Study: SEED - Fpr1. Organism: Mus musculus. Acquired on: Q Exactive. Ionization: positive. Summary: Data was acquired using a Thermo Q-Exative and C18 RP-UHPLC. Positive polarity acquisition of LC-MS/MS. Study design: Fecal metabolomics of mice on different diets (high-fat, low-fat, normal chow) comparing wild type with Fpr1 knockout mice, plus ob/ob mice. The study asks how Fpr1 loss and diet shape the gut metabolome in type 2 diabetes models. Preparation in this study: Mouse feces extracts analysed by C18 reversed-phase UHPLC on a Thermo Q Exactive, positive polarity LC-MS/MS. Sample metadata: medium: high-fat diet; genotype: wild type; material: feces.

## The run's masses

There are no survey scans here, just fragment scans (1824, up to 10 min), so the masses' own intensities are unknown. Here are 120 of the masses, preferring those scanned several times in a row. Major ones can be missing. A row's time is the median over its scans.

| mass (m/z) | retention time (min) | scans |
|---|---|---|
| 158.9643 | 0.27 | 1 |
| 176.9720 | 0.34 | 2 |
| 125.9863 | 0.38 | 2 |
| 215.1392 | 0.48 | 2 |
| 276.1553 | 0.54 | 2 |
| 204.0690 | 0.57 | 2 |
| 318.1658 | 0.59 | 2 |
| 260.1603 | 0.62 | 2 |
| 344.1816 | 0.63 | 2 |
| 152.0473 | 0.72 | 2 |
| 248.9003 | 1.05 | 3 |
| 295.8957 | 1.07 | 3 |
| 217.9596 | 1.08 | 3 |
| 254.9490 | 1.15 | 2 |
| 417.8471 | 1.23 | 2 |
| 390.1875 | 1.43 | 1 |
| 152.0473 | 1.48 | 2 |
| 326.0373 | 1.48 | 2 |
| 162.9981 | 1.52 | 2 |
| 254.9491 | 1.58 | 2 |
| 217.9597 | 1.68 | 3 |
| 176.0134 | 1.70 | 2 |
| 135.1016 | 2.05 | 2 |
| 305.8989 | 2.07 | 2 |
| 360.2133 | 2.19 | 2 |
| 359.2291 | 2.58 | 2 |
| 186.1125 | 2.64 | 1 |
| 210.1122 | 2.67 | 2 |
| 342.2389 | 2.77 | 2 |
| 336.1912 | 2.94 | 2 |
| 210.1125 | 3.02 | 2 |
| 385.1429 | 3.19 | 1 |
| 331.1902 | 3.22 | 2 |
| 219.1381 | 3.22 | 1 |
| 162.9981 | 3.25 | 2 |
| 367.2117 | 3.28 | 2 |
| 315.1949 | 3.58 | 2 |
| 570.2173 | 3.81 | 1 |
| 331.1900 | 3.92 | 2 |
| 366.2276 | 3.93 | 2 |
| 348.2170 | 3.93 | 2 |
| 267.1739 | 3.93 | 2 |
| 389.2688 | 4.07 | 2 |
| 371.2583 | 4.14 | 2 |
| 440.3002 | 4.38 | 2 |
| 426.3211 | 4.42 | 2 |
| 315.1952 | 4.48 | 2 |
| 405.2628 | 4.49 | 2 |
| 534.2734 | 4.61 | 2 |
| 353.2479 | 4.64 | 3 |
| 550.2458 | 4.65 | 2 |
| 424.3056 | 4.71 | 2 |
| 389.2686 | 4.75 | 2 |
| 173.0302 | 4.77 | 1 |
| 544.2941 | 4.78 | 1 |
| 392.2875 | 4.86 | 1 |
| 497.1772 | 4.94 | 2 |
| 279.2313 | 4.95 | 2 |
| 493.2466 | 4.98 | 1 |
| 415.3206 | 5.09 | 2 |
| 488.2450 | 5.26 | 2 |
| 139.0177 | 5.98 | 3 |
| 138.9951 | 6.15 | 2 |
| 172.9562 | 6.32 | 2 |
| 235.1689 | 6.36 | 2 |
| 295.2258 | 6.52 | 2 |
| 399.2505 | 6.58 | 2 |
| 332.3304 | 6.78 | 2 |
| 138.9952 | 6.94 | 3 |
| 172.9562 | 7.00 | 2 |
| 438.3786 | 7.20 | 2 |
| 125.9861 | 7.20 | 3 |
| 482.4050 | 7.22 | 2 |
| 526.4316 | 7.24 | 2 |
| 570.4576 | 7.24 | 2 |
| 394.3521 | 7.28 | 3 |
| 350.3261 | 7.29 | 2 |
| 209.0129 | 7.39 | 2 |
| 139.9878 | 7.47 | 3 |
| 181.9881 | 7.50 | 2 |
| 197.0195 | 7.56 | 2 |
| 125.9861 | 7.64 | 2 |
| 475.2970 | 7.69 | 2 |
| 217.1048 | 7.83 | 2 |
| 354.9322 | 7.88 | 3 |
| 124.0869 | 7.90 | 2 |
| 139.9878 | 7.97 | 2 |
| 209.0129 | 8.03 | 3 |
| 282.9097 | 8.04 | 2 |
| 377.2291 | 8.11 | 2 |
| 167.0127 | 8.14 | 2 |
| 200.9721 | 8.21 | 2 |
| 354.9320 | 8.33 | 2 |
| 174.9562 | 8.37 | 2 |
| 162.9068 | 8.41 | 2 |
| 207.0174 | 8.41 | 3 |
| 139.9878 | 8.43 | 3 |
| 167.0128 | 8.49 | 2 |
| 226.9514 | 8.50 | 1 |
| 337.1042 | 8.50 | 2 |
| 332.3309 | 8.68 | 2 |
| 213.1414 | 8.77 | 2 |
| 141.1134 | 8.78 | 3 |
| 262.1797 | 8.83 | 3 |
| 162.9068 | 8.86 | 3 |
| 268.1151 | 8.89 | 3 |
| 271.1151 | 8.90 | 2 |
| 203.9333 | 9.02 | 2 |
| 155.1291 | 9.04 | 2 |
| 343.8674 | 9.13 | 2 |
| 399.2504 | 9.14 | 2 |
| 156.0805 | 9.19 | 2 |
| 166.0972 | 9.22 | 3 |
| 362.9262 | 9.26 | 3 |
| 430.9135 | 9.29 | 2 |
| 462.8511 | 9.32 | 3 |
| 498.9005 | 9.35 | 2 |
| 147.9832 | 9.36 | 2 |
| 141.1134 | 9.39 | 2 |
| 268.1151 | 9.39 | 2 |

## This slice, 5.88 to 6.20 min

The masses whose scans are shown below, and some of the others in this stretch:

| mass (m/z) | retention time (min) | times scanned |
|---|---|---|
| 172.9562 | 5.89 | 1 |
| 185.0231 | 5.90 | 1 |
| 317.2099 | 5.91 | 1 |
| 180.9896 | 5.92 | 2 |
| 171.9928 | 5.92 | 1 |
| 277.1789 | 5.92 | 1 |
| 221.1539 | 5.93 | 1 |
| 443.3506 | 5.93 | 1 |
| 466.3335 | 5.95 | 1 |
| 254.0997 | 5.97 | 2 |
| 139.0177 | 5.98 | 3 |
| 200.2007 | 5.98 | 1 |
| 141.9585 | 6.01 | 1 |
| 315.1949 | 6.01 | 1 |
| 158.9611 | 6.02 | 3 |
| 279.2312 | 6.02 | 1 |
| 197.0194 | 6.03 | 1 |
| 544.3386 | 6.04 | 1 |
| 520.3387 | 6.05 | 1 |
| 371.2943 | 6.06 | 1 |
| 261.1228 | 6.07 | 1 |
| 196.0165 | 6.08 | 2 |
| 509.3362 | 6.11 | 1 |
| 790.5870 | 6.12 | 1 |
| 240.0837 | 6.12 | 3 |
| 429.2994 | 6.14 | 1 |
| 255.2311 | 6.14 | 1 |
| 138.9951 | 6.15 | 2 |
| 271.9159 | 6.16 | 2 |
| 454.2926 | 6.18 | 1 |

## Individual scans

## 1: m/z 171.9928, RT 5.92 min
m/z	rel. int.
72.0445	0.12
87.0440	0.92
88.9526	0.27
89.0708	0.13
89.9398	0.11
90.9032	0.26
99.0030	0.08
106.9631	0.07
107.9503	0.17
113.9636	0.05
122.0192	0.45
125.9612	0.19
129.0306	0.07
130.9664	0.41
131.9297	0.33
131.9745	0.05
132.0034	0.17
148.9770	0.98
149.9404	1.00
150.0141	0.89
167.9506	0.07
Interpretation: Likely inorganic or metal-containing ion.

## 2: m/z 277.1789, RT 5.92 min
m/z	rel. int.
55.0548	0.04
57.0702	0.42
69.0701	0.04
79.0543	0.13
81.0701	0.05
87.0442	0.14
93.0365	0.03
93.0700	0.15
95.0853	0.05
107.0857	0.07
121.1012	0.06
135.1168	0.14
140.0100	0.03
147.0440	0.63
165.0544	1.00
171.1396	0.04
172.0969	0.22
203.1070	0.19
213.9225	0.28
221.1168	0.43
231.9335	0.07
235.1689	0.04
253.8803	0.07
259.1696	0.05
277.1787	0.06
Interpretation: [M+H]+ of C17H24O3; best candidate, uncertain: 3,5-Di-tert-butyl-4-hydroxycinnamic acid, (E)-, CC(C)(C)c1cc(C=CC(=O)O)cc(C(C)(C)C)c1O.
Peaks:
- 57.0702 C4H9+
- 79.0543 C6H7+
- 81.0701 C6H9+
- 87.0442 C4H7O2+
- 93.0700 C7H9+
- 95.0853 C7H11+
- 107.0857 C8H11+
- 121.1012 C9H13+
- 135.1168 C10H15+
- 147.0440 C9H7O2+
- 165.0544 C9H9O3+
- 203.1070 C13H15O2+ (C4H10O lost)
- 221.1168 C13H17O3+ (C4H8 lost)
- 235.1689 C15H23O2+ (C2H2O lost)
- 259.1696 C17H23O2+ (H2O lost)
- 277.1787 C17H25O3+ precursor
Chance of each structure for C17H24O3 [M+H]+:
- 3,5-Di-tert-butyl-4-hydroxycinnamic acid, (E)-, CC(C)(C)c1cc(C=CC(=O)O)cc(C(C)(C)C)c1O 0.62
- 3-(3,5-ditert-butyl-2-hydroxyphenyl)prop-2-enoic acid, CC(C)(C)c1cc(C=CC(=O)O)c(O)c(C(C)(C)C)c1 0.04
- 6,8-ditert-butyl-2-hydroxy-2,3-dihydrochromen-4-one, CC(C)(C)c1cc2c(c(C(C)(C)C)c1)OC(O)CC2=O 0.03
- none of these 0.31

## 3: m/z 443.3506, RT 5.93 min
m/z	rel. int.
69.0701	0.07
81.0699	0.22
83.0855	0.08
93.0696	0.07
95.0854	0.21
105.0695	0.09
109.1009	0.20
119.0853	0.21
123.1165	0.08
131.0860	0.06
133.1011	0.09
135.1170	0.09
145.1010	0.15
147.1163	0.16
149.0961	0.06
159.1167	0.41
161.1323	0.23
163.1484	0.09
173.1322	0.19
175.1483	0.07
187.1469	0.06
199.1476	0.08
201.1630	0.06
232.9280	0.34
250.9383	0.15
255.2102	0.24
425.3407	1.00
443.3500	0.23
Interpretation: Tentative composition C29H47O3+. Class: Steroids and steroid derivatives.
Peaks:
- 69.0701 C5H9+
- 81.0699 C6H9+
- 83.0855 C6H11+
- 93.0696 C7H9+
- 95.0854 C7H11+
- 105.0695 C8H9+
- 109.1009 C8H13+
- 119.0853 C9H11+
- 123.1165 C9H15+
- 131.0860 C10H11+
- 133.1011 C10H13+
- 135.1170 C10H15+
- 145.1010 C11H13+
- 147.1163 C11H15+
- 149.0961 C10H13O+
- 159.1167 C12H15+
- 161.1323 C12H17+
- 163.1484 C12H19+
- 173.1322 C13H17+
- 175.1483 C13H19+
- 199.1476 C15H19+
- 201.1630 C15H21+
- 255.2102 C19H27+
- 425.3407 C29H45O2+ (H2O lost)
- 443.3500 C29H47O3+ precursor
Chance of each structure for C29H46O3 [M+H]+:
- CCC(C=CC(C)C1CCC2C3CC=C4CC(O)CCC4(C)C3CCC12C)C(C)C(=O)O (in silico) 0.10
- CC(C)C(C=CC(C)C1CCC2C3CC=C4CC(O)CCC4(C)C3CCC12C)CC(=O)O (in silico) 0.05
- none of these 0.85

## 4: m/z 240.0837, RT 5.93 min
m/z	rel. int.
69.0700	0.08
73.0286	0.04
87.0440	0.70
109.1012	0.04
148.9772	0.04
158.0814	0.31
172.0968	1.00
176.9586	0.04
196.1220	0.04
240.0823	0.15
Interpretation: Tentative composition C9H15NNaO5+. Another ion of the same compound would help confirm this.
Peaks:
- 69.0700 C5H9+
- 87.0440 C4H7O2+
- 109.1012 C8H13+
- 158.0814 C7H12NO3+ (C2H3NaO2 lost)
- 172.0968 C8H14NO3+ (CHNaO2 lost)
- 240.0823 C9H15NNaO5+ precursor

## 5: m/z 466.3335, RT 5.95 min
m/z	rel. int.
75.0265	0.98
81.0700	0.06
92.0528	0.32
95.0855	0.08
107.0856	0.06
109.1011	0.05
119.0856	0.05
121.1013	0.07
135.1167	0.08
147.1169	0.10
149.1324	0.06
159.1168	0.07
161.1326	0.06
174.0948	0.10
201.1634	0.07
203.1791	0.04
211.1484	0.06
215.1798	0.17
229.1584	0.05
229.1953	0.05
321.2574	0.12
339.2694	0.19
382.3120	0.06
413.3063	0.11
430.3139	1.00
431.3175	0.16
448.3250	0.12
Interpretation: Ion C27H48NO3S+, likely [M+H]+ of C27H47NO3S; structure open. Class: Steroids and steroid derivatives.
Peaks:
- 75.0265 C3H7S+
- 81.0700 C6H9+
- 92.0528 C3H10NS+
- 95.0855 C7H11+
- 107.0856 C8H11+
- 109.1011 C8H13+
- 119.0856 C9H11+
- 121.1013 C9H13+
- 135.1167 C10H15+
- 147.1169 C11H15+
- 149.1324 C11H17+
- 159.1168 C12H15+
- 161.1326 C12H17+
- 174.0948 C8H16NOS+
- 201.1634 C15H21+
- 203.1791 C15H23+
- 211.1484 C16H19+
- 215.1798 C16H23+
- 229.1584 C16H21O+
- 229.1953 C17H25+
- 321.2574 C24H33+
- 339.2694 C24H35O+
- 382.3120 C26H40NO+
- 430.3139 C27H44NOS+ (2 H2O lost)
- 448.3250 C27H46NO2S+ (H2O lost)
Chance of each structure for C27H47NO3S [M+H]+:
- CSCCNC(=O)CCC(C)C1CCC2C3CCC4CC(O)CCC4(C)C3CC(O)C12C 0.16
- CSCCNC(=O)CCC(C)C1CCC2C3C(O)CC4CC(O)CCC4(C)C3CCC12C 0.11
- CSCCNC(=O)CCC(C)C1CCC2C3CC(O)C4CC(O)CCC4(C)C3CCC12C (in silico) 0.03
- none of these 0.70

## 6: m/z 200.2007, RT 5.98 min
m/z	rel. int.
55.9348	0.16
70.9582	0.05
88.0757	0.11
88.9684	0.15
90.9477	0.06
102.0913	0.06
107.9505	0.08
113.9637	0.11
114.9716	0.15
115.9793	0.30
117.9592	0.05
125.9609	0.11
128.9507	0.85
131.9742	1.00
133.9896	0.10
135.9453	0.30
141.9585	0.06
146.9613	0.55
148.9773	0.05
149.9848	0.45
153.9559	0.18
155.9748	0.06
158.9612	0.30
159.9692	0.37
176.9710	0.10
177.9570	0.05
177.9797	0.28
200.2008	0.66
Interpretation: Ion formula C12H26NO+; adduct and structure open. A better scan would help confirm this. Some main peaks are unassigned, so the spectrum may be mixed.

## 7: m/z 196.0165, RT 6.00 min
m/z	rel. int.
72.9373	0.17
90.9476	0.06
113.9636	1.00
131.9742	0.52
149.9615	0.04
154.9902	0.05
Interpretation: Likely inorganic or metal-containing ion.

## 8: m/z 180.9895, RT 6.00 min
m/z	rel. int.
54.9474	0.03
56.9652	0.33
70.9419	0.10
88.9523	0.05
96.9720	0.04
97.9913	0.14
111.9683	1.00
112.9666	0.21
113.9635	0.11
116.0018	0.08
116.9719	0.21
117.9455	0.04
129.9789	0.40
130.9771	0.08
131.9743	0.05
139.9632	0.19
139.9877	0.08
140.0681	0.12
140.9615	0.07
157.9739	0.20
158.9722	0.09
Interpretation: Likely inorganic or metal-containing ion.

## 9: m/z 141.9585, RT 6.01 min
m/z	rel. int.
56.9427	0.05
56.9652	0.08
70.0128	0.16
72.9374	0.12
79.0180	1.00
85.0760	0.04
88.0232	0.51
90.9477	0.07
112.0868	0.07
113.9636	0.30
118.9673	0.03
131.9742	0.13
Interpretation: Likely inorganic or metal-containing ion.

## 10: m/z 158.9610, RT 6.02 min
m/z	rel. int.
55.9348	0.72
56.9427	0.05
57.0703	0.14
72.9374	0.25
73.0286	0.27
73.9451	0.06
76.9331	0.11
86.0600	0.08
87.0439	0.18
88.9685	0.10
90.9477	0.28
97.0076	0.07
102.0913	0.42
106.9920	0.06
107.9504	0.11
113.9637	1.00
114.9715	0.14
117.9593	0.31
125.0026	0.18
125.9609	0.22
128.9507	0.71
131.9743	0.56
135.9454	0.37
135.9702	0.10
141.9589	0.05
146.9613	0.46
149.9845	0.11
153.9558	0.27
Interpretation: Likely inorganic or metal-containing ion.

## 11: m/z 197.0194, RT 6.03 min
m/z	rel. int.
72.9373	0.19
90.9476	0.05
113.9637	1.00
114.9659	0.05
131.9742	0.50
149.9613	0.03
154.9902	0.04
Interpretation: Likely inorganic or metal-containing ion.

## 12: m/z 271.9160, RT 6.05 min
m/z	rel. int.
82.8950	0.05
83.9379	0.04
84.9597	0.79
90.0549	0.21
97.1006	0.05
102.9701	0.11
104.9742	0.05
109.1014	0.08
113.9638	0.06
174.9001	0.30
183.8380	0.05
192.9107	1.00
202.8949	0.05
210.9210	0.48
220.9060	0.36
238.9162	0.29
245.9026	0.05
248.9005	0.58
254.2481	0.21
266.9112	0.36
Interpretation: Likely inorganic or metal-containing ion.

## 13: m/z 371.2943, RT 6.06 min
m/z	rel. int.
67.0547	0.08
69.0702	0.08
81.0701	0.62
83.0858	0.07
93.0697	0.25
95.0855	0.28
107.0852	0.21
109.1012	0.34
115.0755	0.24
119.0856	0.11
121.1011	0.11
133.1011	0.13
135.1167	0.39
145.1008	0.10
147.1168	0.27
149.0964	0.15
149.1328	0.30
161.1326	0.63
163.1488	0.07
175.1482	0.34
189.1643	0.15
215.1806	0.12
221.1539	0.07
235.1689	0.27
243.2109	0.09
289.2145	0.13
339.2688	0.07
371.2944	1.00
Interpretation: [M+H-2H2O]+ of C25H42O4; probably Methyl Deoxycholate, COC(=O)CCC(C)C1CCC2C3CCC4CC(O)CCC4(C)C3CC(O)C12C or a near isomer. Class: Steroids and steroid derivatives.
Peaks:
- 67.0547 C5H7+
- 69.0702 C5H9+
- 81.0701 C6H9+
- 83.0858 C6H11+
- 93.0697 C7H9+
- 95.0855 C7H11+
- 107.0852 C8H11+
- 109.1012 C8H13+
- 115.0755 C6H11O2+
- 119.0856 C9H11+
- 121.1011 C9H13+
- 133.1011 C10H13+
- 135.1167 C10H15+
- 145.1008 C11H13+
- 147.1168 C11H15+
- 149.0964 C10H13O+
- 149.1328 C11H17+
- 161.1326 C12H17+
- 163.1488 C12H19+
- 175.1482 C13H19+
- 189.1643 C14H21+
- 221.1539 C14H21O2+
- 235.1689 C15H23O2+
- 243.2109 C18H27+
- 339.2688 C24H35O+ (CH4O lost)
- 371.2944 C25H39O2+ precursor
Chance of each structure:
- Methyl Deoxycholate, COC(=O)CCC(C)C1CCC2C3CCC4CC(O)CCC4(C)C3CC(O)C12C as [M+H-2H2O]+ 0.47
- COC(=O)CCC(C)C1CCC2C3C(O)CC4CC(O)CCC4(C)C3CCC12C as [M+H-2H2O]+ 0.06
- COC(=O)CCC(C)C1CCC2C3CCC4C=CCCC4(C)C3CC(O)C12C as [M+H-H2O]+ 0.05
- COC(=O)CCC(C)C1CCC2C3CCC4CC(O)CCC4(C)C3C(O)CC12C as [M+H-2H2O]+ 0.05
- CC(CCC(=O)O)C1(C)CCC2C3C(O)CC4CC(O)CCC4(C)C3CCC21C as [M+H-2H2O]+ 0.03
- none of these 0.34

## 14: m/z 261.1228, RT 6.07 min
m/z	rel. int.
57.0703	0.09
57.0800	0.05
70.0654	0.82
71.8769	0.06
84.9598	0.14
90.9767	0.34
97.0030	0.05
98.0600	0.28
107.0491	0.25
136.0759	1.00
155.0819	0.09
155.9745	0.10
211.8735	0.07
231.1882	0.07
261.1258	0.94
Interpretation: Fragments with one fitting formula: 155.0819 C7H11N2O2+, 136.0759 C8H10NO+, 107.0491 C7H7O+, 98.0600 C5H8NO+, 70.0654 C4H8N+, 57.0703 C4H9+.

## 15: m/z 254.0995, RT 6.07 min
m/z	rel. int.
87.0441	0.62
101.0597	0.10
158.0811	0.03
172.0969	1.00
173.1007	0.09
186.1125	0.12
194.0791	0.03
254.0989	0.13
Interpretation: [M+Na]+ of C10H17NO5; best candidate, uncertain: 2-[acetyl(2-acetyloxyethyl)amino]ethyl acetate, CC(=O)OCCN(CCOC(C)=O)C(C)=O. Class: Carboxylic acids and derivatives.
Peaks:
- 87.0441 C4H7O2+
- 101.0597 C5H9O2+
- 172.0969 C8H14NO3+ (C2H3NaO2 lost)
- 186.1125 C9H16NO3+ (CHNaO2 lost)
- 254.0989 C10H17NNaO5+ precursor
Chance of each structure for C10H17NO5 [M+Na]+:
- 2-[acetyl(2-acetyloxyethyl)amino]ethyl acetate, CC(=O)OCCN(CCOC(C)=O)C(C)=O 0.65
- none of these 0.35

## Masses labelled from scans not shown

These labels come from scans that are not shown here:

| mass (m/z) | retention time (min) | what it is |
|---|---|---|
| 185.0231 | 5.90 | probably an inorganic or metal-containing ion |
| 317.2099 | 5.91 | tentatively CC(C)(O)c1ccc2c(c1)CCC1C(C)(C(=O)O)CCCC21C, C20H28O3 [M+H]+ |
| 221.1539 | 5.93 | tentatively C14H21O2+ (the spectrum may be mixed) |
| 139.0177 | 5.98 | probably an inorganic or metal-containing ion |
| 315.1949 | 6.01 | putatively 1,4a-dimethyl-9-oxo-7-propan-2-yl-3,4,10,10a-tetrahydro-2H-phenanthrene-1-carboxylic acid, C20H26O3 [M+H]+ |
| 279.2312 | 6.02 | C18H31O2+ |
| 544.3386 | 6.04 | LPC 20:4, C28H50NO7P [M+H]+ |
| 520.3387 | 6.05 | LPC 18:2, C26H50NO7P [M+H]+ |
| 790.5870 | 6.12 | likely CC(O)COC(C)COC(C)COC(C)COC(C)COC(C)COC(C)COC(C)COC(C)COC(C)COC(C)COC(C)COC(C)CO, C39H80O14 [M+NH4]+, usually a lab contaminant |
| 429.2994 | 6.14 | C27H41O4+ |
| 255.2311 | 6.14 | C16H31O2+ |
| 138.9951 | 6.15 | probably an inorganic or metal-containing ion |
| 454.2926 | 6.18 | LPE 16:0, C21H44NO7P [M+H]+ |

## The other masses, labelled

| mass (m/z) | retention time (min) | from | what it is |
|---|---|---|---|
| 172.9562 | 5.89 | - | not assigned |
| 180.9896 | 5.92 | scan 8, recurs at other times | probably an inorganic or metal-containing ion (perhaps background, or a peak's tail) |
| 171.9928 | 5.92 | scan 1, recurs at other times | probably an inorganic or metal-containing ion (perhaps background, or a peak's tail) |
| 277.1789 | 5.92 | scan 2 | tentatively 3,5-Di-tert-butyl-4-hydroxycinnamic acid, (E)-, C17H24O3 [M+H]+, usually a lab contaminant |
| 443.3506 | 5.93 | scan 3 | tentatively C29H47O3+ |
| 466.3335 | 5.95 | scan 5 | probably C27H47NO3S [M+H]+ |
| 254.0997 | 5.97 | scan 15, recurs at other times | tentatively 2-[acetyl(2-acetyloxyethyl)amino]ethyl acetate, C10H17NO5 [M+Na]+, usually a lab contaminant (perhaps background, or a peak's tail) |
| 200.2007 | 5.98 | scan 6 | probably C12H26NO+ (the spectrum may be mixed) |
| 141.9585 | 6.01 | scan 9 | probably an inorganic or metal-containing ion |
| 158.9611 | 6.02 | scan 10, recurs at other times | probably an inorganic or metal-containing ion (perhaps background, or a peak's tail) |
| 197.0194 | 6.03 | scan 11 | probably an inorganic or metal-containing ion |
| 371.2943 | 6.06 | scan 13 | likely Methyl Deoxycholate or an isomer, C25H42O4 [M+H-2H2O]+ |
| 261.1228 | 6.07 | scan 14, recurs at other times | not assigned (perhaps background, or a peak's tail) |
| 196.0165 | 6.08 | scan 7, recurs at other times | probably an inorganic or metal-containing ion (perhaps background, or a peak's tail) |
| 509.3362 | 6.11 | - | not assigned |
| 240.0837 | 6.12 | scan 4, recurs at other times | tentatively C9H15NNaO5+ (perhaps background, or a peak's tail) |
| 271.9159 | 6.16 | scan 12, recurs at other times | probably an inorganic or metal-containing ion (perhaps background, or a peak's tail) |